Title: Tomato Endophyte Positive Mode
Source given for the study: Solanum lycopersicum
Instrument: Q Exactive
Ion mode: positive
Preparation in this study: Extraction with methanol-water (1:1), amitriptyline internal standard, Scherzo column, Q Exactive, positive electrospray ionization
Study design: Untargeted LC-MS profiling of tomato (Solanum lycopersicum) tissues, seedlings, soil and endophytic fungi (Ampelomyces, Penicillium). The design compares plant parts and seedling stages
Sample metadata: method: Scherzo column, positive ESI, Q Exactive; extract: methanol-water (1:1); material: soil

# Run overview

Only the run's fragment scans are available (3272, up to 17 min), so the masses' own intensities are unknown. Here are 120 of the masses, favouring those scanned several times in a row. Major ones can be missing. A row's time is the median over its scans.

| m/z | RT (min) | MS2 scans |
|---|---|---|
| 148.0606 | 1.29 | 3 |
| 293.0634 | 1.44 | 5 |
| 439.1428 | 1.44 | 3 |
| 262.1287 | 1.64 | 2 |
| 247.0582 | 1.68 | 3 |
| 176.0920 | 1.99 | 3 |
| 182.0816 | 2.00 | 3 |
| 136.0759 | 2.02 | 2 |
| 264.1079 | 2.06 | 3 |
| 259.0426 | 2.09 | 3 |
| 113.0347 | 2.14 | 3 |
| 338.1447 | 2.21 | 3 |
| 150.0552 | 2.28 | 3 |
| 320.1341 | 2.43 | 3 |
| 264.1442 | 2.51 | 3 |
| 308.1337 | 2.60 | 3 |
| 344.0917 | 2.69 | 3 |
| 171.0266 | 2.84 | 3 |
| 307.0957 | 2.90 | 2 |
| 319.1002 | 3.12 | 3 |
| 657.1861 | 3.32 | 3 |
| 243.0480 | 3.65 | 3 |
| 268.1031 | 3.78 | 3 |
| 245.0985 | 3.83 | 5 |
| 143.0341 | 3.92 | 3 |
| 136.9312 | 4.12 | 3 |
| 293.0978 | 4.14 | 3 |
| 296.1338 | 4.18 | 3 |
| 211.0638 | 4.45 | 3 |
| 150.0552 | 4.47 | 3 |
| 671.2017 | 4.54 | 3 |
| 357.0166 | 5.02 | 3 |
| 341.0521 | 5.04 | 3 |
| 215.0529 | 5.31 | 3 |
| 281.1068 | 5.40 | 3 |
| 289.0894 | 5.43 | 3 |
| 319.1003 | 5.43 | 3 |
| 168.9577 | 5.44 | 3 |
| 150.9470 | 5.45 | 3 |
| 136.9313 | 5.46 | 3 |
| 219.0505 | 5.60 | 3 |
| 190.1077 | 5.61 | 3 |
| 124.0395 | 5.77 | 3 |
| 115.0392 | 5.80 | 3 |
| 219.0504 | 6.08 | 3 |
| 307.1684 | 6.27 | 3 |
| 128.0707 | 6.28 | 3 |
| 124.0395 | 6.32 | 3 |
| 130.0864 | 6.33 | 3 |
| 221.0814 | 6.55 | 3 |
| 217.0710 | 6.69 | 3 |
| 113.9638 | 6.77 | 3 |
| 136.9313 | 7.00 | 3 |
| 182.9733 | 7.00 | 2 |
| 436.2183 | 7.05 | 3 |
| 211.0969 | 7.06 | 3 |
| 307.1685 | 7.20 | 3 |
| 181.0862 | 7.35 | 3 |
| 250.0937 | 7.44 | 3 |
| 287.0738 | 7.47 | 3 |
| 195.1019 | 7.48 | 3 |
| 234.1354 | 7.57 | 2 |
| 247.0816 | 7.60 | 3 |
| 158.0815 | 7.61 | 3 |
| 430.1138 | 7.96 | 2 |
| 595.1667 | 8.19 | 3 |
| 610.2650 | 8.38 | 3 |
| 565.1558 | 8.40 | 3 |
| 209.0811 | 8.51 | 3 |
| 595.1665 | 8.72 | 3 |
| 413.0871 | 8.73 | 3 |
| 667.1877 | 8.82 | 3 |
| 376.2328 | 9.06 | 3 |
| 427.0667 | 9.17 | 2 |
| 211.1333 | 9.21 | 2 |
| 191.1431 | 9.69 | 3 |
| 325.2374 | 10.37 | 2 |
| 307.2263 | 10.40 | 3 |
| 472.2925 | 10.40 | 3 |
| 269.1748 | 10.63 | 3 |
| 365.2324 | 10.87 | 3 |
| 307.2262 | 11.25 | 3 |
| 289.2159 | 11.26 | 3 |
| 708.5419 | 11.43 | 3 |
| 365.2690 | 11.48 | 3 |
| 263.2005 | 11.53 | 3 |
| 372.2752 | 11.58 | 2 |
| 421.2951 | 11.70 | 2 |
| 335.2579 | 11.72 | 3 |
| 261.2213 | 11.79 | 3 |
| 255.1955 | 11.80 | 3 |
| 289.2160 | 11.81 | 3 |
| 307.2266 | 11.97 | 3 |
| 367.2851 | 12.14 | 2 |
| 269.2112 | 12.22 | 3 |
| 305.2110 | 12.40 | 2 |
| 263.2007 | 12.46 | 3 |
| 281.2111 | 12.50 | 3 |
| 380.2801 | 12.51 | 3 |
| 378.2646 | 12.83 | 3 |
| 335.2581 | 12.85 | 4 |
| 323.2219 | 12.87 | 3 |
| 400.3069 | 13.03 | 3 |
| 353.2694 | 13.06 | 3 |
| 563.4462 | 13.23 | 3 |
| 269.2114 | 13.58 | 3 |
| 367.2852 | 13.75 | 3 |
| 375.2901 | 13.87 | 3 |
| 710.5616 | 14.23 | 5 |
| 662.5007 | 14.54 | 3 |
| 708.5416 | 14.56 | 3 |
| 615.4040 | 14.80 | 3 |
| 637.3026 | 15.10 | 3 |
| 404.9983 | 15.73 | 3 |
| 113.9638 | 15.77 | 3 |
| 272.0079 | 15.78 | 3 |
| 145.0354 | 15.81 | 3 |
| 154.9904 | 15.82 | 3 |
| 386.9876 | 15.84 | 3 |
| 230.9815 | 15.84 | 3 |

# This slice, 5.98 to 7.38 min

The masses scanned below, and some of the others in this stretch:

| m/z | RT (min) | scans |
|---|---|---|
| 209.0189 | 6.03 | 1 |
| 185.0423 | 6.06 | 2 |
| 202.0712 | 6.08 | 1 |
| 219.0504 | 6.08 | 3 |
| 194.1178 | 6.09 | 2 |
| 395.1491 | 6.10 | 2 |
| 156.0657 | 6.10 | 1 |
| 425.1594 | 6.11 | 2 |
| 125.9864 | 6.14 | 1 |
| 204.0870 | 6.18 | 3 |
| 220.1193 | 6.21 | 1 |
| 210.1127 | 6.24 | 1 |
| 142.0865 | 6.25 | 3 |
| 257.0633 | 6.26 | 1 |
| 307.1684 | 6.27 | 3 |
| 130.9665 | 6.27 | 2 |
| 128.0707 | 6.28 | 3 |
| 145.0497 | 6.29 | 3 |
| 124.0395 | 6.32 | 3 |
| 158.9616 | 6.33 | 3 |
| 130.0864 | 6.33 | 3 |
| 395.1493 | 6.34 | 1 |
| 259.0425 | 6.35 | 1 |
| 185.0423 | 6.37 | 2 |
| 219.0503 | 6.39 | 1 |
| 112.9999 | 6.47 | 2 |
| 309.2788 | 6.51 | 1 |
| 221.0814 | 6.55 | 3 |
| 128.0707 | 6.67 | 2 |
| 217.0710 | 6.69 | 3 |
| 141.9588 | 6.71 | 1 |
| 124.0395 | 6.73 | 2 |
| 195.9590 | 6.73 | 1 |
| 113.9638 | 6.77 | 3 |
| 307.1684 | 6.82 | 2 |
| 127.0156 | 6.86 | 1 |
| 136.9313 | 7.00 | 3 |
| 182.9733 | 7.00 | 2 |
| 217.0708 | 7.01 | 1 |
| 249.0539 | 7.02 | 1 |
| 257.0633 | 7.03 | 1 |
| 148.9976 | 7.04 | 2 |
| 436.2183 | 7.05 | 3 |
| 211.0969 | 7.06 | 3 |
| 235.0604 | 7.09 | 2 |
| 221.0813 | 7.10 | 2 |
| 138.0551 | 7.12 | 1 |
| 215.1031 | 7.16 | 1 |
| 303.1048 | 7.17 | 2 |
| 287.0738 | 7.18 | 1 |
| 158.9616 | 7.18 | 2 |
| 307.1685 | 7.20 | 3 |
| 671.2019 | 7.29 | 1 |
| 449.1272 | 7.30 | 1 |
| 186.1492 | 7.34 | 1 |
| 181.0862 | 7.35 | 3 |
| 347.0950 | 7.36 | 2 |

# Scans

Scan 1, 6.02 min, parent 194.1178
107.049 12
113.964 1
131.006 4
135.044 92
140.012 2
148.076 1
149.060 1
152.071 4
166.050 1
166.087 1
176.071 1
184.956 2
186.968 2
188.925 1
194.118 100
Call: The ion is C11H16NO2+.
Peaks:
  107.049 C7H7O+ (loss of C4H9NO)
  135.044 C8H7O2+ (loss of C3H9N)
  194.118 precursor

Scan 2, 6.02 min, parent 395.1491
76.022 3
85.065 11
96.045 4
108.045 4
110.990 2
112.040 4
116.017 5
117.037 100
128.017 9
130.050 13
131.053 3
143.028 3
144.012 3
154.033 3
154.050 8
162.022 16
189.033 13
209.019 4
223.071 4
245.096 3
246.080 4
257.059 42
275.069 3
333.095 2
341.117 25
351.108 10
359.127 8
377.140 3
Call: Precursor loses 3 H2O to 341.117. Small ions: 154.050 C7H8NO3+, 130.050 C5H8NO3+, 85.065 C5H9O+. Tentative formulas, best first: C15H27N2O8S+ 0.28. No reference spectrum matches.

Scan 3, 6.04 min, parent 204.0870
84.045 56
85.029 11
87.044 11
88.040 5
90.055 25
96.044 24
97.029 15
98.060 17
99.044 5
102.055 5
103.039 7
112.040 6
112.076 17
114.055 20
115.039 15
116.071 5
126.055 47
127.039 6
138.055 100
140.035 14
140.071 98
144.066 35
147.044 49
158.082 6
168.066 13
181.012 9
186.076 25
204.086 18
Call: The ion is C8H14NO5+.
Chance of each structure:
  4-[[(1S)-1-carboxyethyl]amino]-3-methyl-4-oxobutanoic acid, CC(CC(=O)O)C(=O)NC(C)C(=O)O as [M+H]+, p=5%
  N-acetylglucosamine, CC(=O)NC1C(O)OC(CO)C(O)C1O as [M+H-H2O]+, p=4%
  N2-Acetyl-aminoadipate, CC(=O)NC(CCCC(=O)O)C(=O)O as [M+H]+, p=3%
  none of these, p=88%
Peaks:
  84.045 C4H6NO+ (loss of C4H8O4)
  85.029 C4H5O2+ (loss of C4H9NO3)
  87.044 C4H7O2+ (loss of C4H7NO3)
  88.040 C3H6NO2+ (loss of C5H8O3)
  90.055 C3H8NO2+ (loss of C5H6O3)
  96.044 C5H6NO+ (loss of C3H8O4)
  97.029 C5H5O2+ (loss of C3H9NO3)
  98.060 C5H8NO+ (loss of C3H6O4)
  99.044 C5H7O2+ (loss of C3H7NO3)
  102.055 C4H8NO2+ (loss of C4H6O3)
  103.039 C4H7O3+ (loss of C4H7NO2)
  112.040 C5H6NO2+ (loss of C3H8O3)
  112.076 C6H10NO+ (loss of C2H4O4)
  114.055 C5H8NO2+ (loss of C3H6O3)
  115.039 C5H7O3+ (loss of C3H7NO2)
  116.071 C5H10NO2+ (loss of C3H4O3)
  126.055 C6H8NO2+ (loss of C2H6O3)
  127.039 C6H7O3+ (loss of C2H7NO2)
  138.055 C7H8NO2+
  140.035 C6H6NO3+
  140.071 C7H10NO2+ (loss of CH2O2 + H2O)
  144.066 C6H10NO3+ (loss of C2H4O2)
  158.082 C7H12NO3+ (loss of CH2O2)
  168.066 C8H10NO3+ (loss of 2 H2O)
  186.076 C8H12NO4+ (loss of H2O)
  204.086 precursor

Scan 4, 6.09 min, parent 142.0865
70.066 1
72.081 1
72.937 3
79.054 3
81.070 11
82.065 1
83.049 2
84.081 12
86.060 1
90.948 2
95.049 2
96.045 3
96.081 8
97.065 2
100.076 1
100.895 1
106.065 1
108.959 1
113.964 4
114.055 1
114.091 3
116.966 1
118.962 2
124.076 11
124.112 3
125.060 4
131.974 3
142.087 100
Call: Ion formula probably C7H12NO2+.
Peaks:
  70.066 C4H8N+ (loss of C3H4O2)
  72.081 C4H10N+ (loss of C3H2O2)
  79.054 C6H7+ (loss of CH5NO2)
  81.070 C6H9+ (loss of CH3NO2)
  82.065 C5H8N+ (loss of C2H4O2)
  83.049 C5H7O+ (loss of C2H5NO)
  84.081 C5H10N+ (loss of C2H2O2)
  86.060 C4H8NO+ (loss of C3H4O)
  95.049 C6H7O+ (loss of CH5NO)
  96.045 C5H6NO+ (loss of C2H6O)
  96.081 C6H10N+ (loss of CH2O2)
  97.065 C6H9O+ (loss of CH3NO)
  100.076 C5H10NO+ (loss of C2H2O)
  106.065 C7H8N+ (loss of 2 H2O)
  114.055 C5H8NO2+ (loss of C2H4)
  114.091 C6H12NO+ (loss of CO)
  124.076 C7H10NO+ (loss of H2O)
  125.060 C7H9O2+ (loss of NH3)
  142.087 precursor

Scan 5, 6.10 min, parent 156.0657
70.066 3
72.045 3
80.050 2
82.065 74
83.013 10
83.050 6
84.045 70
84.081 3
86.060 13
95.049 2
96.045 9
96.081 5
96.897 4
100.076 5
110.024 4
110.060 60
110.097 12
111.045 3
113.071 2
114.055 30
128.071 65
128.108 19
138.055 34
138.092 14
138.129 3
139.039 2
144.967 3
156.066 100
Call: The ion is C7H10NO3+.
Peaks:
  70.066 C4H8N+ (loss of C3H2O3)
  82.065 C5H8N+ (loss of C2H2O3)
  83.013 C4H3O2+ (loss of C3H7NO)
  83.050 C5H7O+ (loss of C2H3NO2)
  84.045 C4H6NO+ (loss of C3H4O2)
  84.081 C5H10N+ (loss of C2O3)
  86.060 C4H8NO+ (loss of C3H2O2)
  96.045 C5H6NO+ (loss of C2H4O2)
  100.076 C5H10NO+ (loss of C2O2)
  110.024 C5H4NO2+ (loss of C2H6O)
  110.060 C6H8NO+ (loss of CH2O2)
  114.055 C5H8NO2+ (loss of C2H2O)
  128.071 C6H10NO2+ (loss of CO)
  138.055 C7H8NO2+ (loss of H2O)
  156.066 precursor

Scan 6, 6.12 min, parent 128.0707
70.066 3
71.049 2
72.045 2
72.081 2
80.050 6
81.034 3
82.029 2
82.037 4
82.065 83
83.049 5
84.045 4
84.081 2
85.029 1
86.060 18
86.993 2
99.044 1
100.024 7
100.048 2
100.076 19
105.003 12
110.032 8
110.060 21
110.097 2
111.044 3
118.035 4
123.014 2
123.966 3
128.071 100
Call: The ion is C6H10NO2+.
Peaks:
  80.050 C5H6N+ (loss of CH4O2)
  82.065 C5H8N+ (loss of CH2O2)
  83.049 C5H7O+ (loss of CH3NO)
  84.045 C4H6NO+ (loss of C2H4O)
  86.060 C4H8NO+ (loss of C2H2O)
  100.076 C5H10NO+ (loss of CO)
  110.060 C6H8NO+ (loss of H2O)
  128.071 precursor

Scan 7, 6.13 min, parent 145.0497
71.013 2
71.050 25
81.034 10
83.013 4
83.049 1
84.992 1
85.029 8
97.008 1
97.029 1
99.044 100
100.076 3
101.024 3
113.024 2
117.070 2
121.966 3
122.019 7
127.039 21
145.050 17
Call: The ion is C6H9O4+.
Peaks:
  71.050 C4H7O+ (loss of C2H2O3)
  81.034 C5H5O+ (loss of CH2O2 + H2O)
  85.029 C4H5O2+ (loss of C2H4O2)
  99.044 C5H7O2+ (loss of CH2O2)
  127.039 C6H7O3+ (loss of H2O)
  145.050 precursor

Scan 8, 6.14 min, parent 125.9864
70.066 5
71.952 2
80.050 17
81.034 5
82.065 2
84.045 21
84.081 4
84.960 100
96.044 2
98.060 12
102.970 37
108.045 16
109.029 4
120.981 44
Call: Probably not a sample metabolite as such: calcium adduct ion, CaC3H4NO2+.

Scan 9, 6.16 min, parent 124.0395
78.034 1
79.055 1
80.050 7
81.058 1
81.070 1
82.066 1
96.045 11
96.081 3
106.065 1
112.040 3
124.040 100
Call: Likely formula C6H5NO2 ([M+H]+, ion C6H6NO2+).
Peaks:
  78.034 C5H4N+ (loss of CH2O2)
  80.050 C5H6N+ (loss of CO2)
  96.045 C5H6NO+ (loss of CO)
  124.040 precursor

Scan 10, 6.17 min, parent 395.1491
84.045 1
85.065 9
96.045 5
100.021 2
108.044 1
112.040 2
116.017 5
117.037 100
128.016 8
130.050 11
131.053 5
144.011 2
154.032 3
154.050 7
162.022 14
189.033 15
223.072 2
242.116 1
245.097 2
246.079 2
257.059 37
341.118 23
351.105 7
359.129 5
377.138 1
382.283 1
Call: Precursor loses 3 H2O to 341.118. Small ions: 154.050 C7H8NO3+, 130.050 C5H8NO3+, 85.065 C5H9O+. No formula scored well. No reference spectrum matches.

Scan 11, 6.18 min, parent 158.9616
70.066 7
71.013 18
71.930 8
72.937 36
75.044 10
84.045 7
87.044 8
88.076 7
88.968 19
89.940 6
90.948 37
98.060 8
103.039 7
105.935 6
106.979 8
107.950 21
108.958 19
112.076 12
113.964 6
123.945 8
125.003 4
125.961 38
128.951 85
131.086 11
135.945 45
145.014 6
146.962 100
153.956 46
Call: Reads as salt cluster ion.

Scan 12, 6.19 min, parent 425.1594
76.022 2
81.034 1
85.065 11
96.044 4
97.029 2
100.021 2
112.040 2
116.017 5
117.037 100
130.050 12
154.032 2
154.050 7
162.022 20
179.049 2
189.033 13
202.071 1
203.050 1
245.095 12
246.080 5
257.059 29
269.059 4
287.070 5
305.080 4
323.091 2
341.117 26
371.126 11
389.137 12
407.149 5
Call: Precursor loses 2 H2O to 389.137, C6H12O6 to 245.095. Small ions: 154.050 C7H8NO3+, 130.050 C5H8NO3+, 85.065 C5H9O+. No formula scored well. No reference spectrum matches.

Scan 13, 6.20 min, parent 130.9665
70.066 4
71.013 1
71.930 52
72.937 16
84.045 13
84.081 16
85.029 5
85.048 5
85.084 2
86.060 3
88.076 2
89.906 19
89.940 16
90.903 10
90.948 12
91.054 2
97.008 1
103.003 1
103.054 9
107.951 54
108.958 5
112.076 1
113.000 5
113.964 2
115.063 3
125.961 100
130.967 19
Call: Reads as inorganic or metal-containing ion.

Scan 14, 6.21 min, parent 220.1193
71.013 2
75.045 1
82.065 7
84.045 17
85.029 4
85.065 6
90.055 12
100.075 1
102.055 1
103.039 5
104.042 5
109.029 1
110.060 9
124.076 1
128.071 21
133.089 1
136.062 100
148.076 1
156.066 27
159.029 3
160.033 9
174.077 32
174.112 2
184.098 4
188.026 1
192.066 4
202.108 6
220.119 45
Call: Tentatively Zeatin, CC(=CCNc1nc[nH]c2ncnc1-2)CO or a related isomer (C10H13N5O, [M+H]+).
Chance of each structure for C10H13N5O [M+H]+:
  Zeatin, CC(=CCNc1nc[nH]c2ncnc1-2)CO, p=14%
  CC(C)CC(=O)Nc1ncnc2[nH]cnc12 (in silico), p=3%
  none of these, p=83%
Peaks:
  82.065 C5H8N+ (loss of C5H6N4O)
  84.045 C4H6NO+ (loss of C6H8N4)
  85.065 C5H9O+ (loss of C5H5N5)
  110.060 C6H8NO+ (loss of C4H6N4)
  136.062 C5H6N5+ (loss of C5H8O)
  220.119 precursor

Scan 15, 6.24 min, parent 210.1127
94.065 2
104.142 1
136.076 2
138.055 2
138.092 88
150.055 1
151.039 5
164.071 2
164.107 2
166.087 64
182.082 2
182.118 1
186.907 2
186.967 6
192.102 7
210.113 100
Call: The ion is C11H16NO3+.
Chance of each structure for C11H15NO3 [M+H]+:
  p-Lactophenetide, CCOc1ccc(NC(=O)C(C)O)cc1, p=10%
  none of these, p=90%
Peaks:
  138.092 C8H12NO+ (loss of C3H4O2)
  151.039 C8H7O3+ (loss of C3H9N)
  166.087 C9H12NO2+ (loss of C2H4O)
  192.102 C11H14NO2+ (loss of H2O)
  210.113 precursor

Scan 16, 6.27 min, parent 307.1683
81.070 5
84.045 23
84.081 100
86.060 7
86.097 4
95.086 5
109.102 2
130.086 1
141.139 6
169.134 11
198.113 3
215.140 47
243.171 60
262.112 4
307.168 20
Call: Tentative formulas, best first: C13H27N2O4S+ 0.75. If right, neutral C13H26N2O4S, [M+H]+. If C13H27N2O4S+: peaks explained: 262.112 C11H20NO4S+, 243.171 C12H23N2O3+, 215.140 C10H19N2O3+, 169.134 C9H17N2O+, 141.139 C8H17N2+, 95.086 C7H11+, 86.097 C5H12N+, 86.060 C4H8NO+, 84.081 C5H10N+, 84.045 C4H6NO+, 81.070 C6H9+. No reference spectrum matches.

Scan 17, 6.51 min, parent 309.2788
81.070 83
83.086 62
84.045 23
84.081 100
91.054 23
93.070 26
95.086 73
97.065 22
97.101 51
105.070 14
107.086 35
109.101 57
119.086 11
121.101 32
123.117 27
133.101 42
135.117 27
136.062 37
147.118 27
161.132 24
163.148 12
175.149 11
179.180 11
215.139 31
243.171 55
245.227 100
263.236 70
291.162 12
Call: Precursor loses C2H6O to 263.236. Small ions: 163.148 C12H19+, 135.117 C10H15+, 123.117 C9H15+, 109.101 C8H13+, 107.086 C8H11+, 105.070 C8H9+, 97.101 C7H13+, 97.065 C6H9O+, 95.086 C7H11+, 93.070 C7H9+, 91.054 C7H7+, 84.081 C5H10N+, 84.045 C4H6NO+, 83.086 C6H11+, 81.070 C6H9+. Possible markers: 91.054 (benzyl or tropylium), 84.081 (lysine or pipecolate immonium), 84.045 (glutamate or glutamine fragment). No formula scored well. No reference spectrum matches.

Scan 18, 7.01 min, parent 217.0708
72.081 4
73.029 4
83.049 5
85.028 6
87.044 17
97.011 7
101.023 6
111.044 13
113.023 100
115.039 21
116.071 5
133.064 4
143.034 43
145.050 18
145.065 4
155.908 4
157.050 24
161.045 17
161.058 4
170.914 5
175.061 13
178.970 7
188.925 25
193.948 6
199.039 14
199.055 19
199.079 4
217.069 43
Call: The ion is C9H13O6+.
Peaks:
  73.029 C3H5O2+ (loss of C6H8O4)
  83.049 C5H7O+ (loss of C4H6O5)
  85.028 C4H5O2+ (loss of C5H8O4)
  87.044 C4H7O2+ (loss of C5H6O4)
  101.023 C4H5O3+ (loss of C5H8O3)
  111.044 C6H7O2+ (loss of C3H6O4)
  113.023 C5H5O3+ (loss of C4H8O3)
  115.039 C5H7O3+ (loss of C4H6O3)
  143.034 C6H7O4+ (loss of C3H6O2)
  145.050 C6H9O4+ (loss of C3H4O2)
  157.050 C7H9O4+ (loss of C2H4O2)
  161.045 C6H9O5+ (loss of C3H4O)
  175.061 C7H11O5+ (loss of C2H2O)
  217.069 precursor

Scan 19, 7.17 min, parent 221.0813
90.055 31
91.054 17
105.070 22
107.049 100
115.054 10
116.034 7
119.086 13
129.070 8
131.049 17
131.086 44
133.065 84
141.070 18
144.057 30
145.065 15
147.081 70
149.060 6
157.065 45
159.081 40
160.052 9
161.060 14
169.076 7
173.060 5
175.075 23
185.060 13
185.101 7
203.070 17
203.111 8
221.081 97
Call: Likely formula C12H12O4 ([M+H]+, ion C12H13O4+).
Chance of each structure for C12H12O4 [M+H]+:
  O=C1OCC2C1COC2c1ccc(O)cc1, p=16%
  none of these, p=84%
Peaks:
  91.054 C7H7+ (loss of C5H6O4)
  105.070 C8H9+ (loss of C4H4O4)
  107.049 C7H7O+ (loss of C5H6O3)
  115.054 C9H7+ (loss of C3H6O4)
  119.086 C9H11+ (loss of C3H2O4)
  129.070 C10H9+ (loss of C2H4O4)
  131.049 C9H7O+ (loss of C3H6O3)
  131.086 C10H11+ (loss of C2H2O4)
  133.065 C9H9O+ (loss of C3H4O3)
  141.070 C11H9+ (loss of CH4O4)
  144.057 C10H8O+•
  145.065 C10H9O+ (loss of C2H4O3)
  147.081 C10H11O+ (loss of C2H2O3)
  149.060 C9H9O2+ (loss of C3H4O2)
  157.065 C11H9O+ (loss of CH2O2 + H2O)
  159.081 C11H11O+ (loss of CH2O3)
  161.060 C10H9O2+ (loss of C2H4O2)
  173.060 C11H9O2+ (loss of CH4O2)
  175.075 C11H11O2+ (loss of CH2O2)
  185.060 C12H9O2+ (loss of 2 H2O)
  203.070 C12H11O3+ (loss of H2O)
  221.081 precursor

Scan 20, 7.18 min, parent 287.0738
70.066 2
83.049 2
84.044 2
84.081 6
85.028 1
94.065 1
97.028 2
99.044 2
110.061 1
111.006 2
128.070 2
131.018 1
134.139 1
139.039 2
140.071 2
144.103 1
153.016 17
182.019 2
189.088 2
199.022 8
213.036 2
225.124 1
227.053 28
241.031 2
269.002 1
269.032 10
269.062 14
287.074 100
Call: Precursor loses C2H4O2 to 227.053. Small ions: 140.071 C7H10NO2+, 110.061 C6H8NO+, 99.044 C5H7O2+, 84.081 C5H10N+, 84.044 C4H6NO+, 83.049 C5H7O+, 70.066 C4H8N+. Possible markers: 84.081 (lysine or pipecolate immonium). No formula scored well. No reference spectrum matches.

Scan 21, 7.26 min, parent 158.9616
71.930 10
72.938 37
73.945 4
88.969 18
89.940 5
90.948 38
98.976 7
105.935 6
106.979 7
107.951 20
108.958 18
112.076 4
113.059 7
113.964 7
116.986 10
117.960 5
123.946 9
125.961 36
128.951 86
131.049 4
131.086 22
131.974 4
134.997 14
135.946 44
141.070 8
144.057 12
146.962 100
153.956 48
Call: Reads as salt cluster ion.

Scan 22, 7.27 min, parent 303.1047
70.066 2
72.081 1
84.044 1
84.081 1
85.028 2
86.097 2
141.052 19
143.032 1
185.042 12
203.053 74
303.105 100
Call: Likely formula C11H20O8 ([M+Na]+, ion C11H20NaO8+).
Peaks:
  141.052 C5H10NaO3+ (loss of C6H10O5)
  185.042 C6H10NaO5+ (loss of C5H10O3)
  203.053 C6H12NaO6+ (loss of C5H8O2)
  303.105 precursor

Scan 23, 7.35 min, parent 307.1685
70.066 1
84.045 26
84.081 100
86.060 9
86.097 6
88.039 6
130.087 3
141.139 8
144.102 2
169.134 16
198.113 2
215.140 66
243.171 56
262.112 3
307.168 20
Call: Tentative formulas, best first: C13H27N2O4S+ 0.84. If right, neutral C13H26N2O4S, [M+H]+. If C13H27N2O4S+: fragments: 243.171 C12H23N2O3+, 215.140 C10H19N2O3+, 169.134 C9H17N2O+, 141.139 C8H17N2+, 88.039 C3H6NO2+, 86.097 C5H12N+, 86.060 C4H8NO+, 84.081 C5H10N+, 84.045 C4H6NO+. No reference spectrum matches.

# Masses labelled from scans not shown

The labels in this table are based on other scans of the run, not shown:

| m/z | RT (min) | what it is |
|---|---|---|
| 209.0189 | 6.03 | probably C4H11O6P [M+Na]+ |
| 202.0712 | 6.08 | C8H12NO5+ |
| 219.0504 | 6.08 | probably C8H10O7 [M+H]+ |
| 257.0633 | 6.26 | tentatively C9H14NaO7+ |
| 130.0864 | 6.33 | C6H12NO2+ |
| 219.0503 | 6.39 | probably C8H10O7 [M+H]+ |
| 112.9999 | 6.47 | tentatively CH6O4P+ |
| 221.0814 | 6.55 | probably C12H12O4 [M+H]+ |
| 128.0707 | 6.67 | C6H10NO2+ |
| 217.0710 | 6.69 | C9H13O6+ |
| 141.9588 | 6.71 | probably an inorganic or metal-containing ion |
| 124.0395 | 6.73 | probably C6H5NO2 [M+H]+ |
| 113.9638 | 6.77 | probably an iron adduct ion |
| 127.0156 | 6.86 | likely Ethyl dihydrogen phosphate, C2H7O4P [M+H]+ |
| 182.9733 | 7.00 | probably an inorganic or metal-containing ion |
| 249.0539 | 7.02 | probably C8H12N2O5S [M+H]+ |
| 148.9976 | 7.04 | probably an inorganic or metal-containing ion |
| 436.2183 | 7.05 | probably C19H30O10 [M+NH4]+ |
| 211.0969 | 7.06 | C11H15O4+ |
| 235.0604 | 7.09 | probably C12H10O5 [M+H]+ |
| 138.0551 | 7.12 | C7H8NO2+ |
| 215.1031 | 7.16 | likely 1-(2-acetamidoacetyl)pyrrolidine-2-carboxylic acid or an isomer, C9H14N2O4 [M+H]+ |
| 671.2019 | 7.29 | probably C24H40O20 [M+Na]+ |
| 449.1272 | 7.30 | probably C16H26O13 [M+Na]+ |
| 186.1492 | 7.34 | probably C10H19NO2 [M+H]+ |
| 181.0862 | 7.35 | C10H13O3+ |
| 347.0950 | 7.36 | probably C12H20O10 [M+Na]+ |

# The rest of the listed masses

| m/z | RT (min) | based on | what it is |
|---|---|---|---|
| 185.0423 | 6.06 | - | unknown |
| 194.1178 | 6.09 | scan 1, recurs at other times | C11H16NO2+ (perhaps background, or a peak's tail) |
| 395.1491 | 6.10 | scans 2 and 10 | unknown |
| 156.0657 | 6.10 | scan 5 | C7H10NO3+ |
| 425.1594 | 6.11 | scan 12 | unknown |
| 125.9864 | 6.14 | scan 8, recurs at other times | probably a calcium adduct ion (perhaps background, or a peak's tail) |
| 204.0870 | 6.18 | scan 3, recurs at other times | C8H14NO5+ (perhaps background, or a peak's tail) |
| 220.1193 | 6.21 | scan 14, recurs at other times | tentatively Zeatin or an isomer, C10H13N5O [M+H]+ (perhaps background, or a peak's tail) |
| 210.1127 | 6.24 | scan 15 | C11H16NO3+ |
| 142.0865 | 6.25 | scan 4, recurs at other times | tentatively C7H12NO2+ (perhaps background, or a peak's tail) |
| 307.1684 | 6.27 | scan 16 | unknown |
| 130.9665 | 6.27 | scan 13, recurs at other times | probably an inorganic or metal-containing ion (perhaps background, or a peak's tail) |
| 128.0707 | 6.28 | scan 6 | C6H10NO2+ |
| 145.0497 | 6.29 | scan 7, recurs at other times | C6H9O4+ (perhaps background, or a peak's tail) |
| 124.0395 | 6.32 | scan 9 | probably C6H5NO2 [M+H]+ |
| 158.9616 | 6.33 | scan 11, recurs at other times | probably a salt cluster ion (perhaps background, or a peak's tail) |
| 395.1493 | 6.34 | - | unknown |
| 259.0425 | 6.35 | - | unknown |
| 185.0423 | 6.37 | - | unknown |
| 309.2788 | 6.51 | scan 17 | unknown |
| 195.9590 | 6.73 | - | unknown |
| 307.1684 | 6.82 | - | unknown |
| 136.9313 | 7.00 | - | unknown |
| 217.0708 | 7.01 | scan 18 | C9H13O6+ |
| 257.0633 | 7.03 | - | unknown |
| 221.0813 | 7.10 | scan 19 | probably C12H12O4 [M+H]+ |
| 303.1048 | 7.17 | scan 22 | probably C11H20O8 [M+Na]+ |
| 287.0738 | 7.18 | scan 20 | unknown |
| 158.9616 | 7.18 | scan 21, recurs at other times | probably a salt cluster ion (perhaps background, or a peak's tail) |
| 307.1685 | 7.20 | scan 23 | unknown |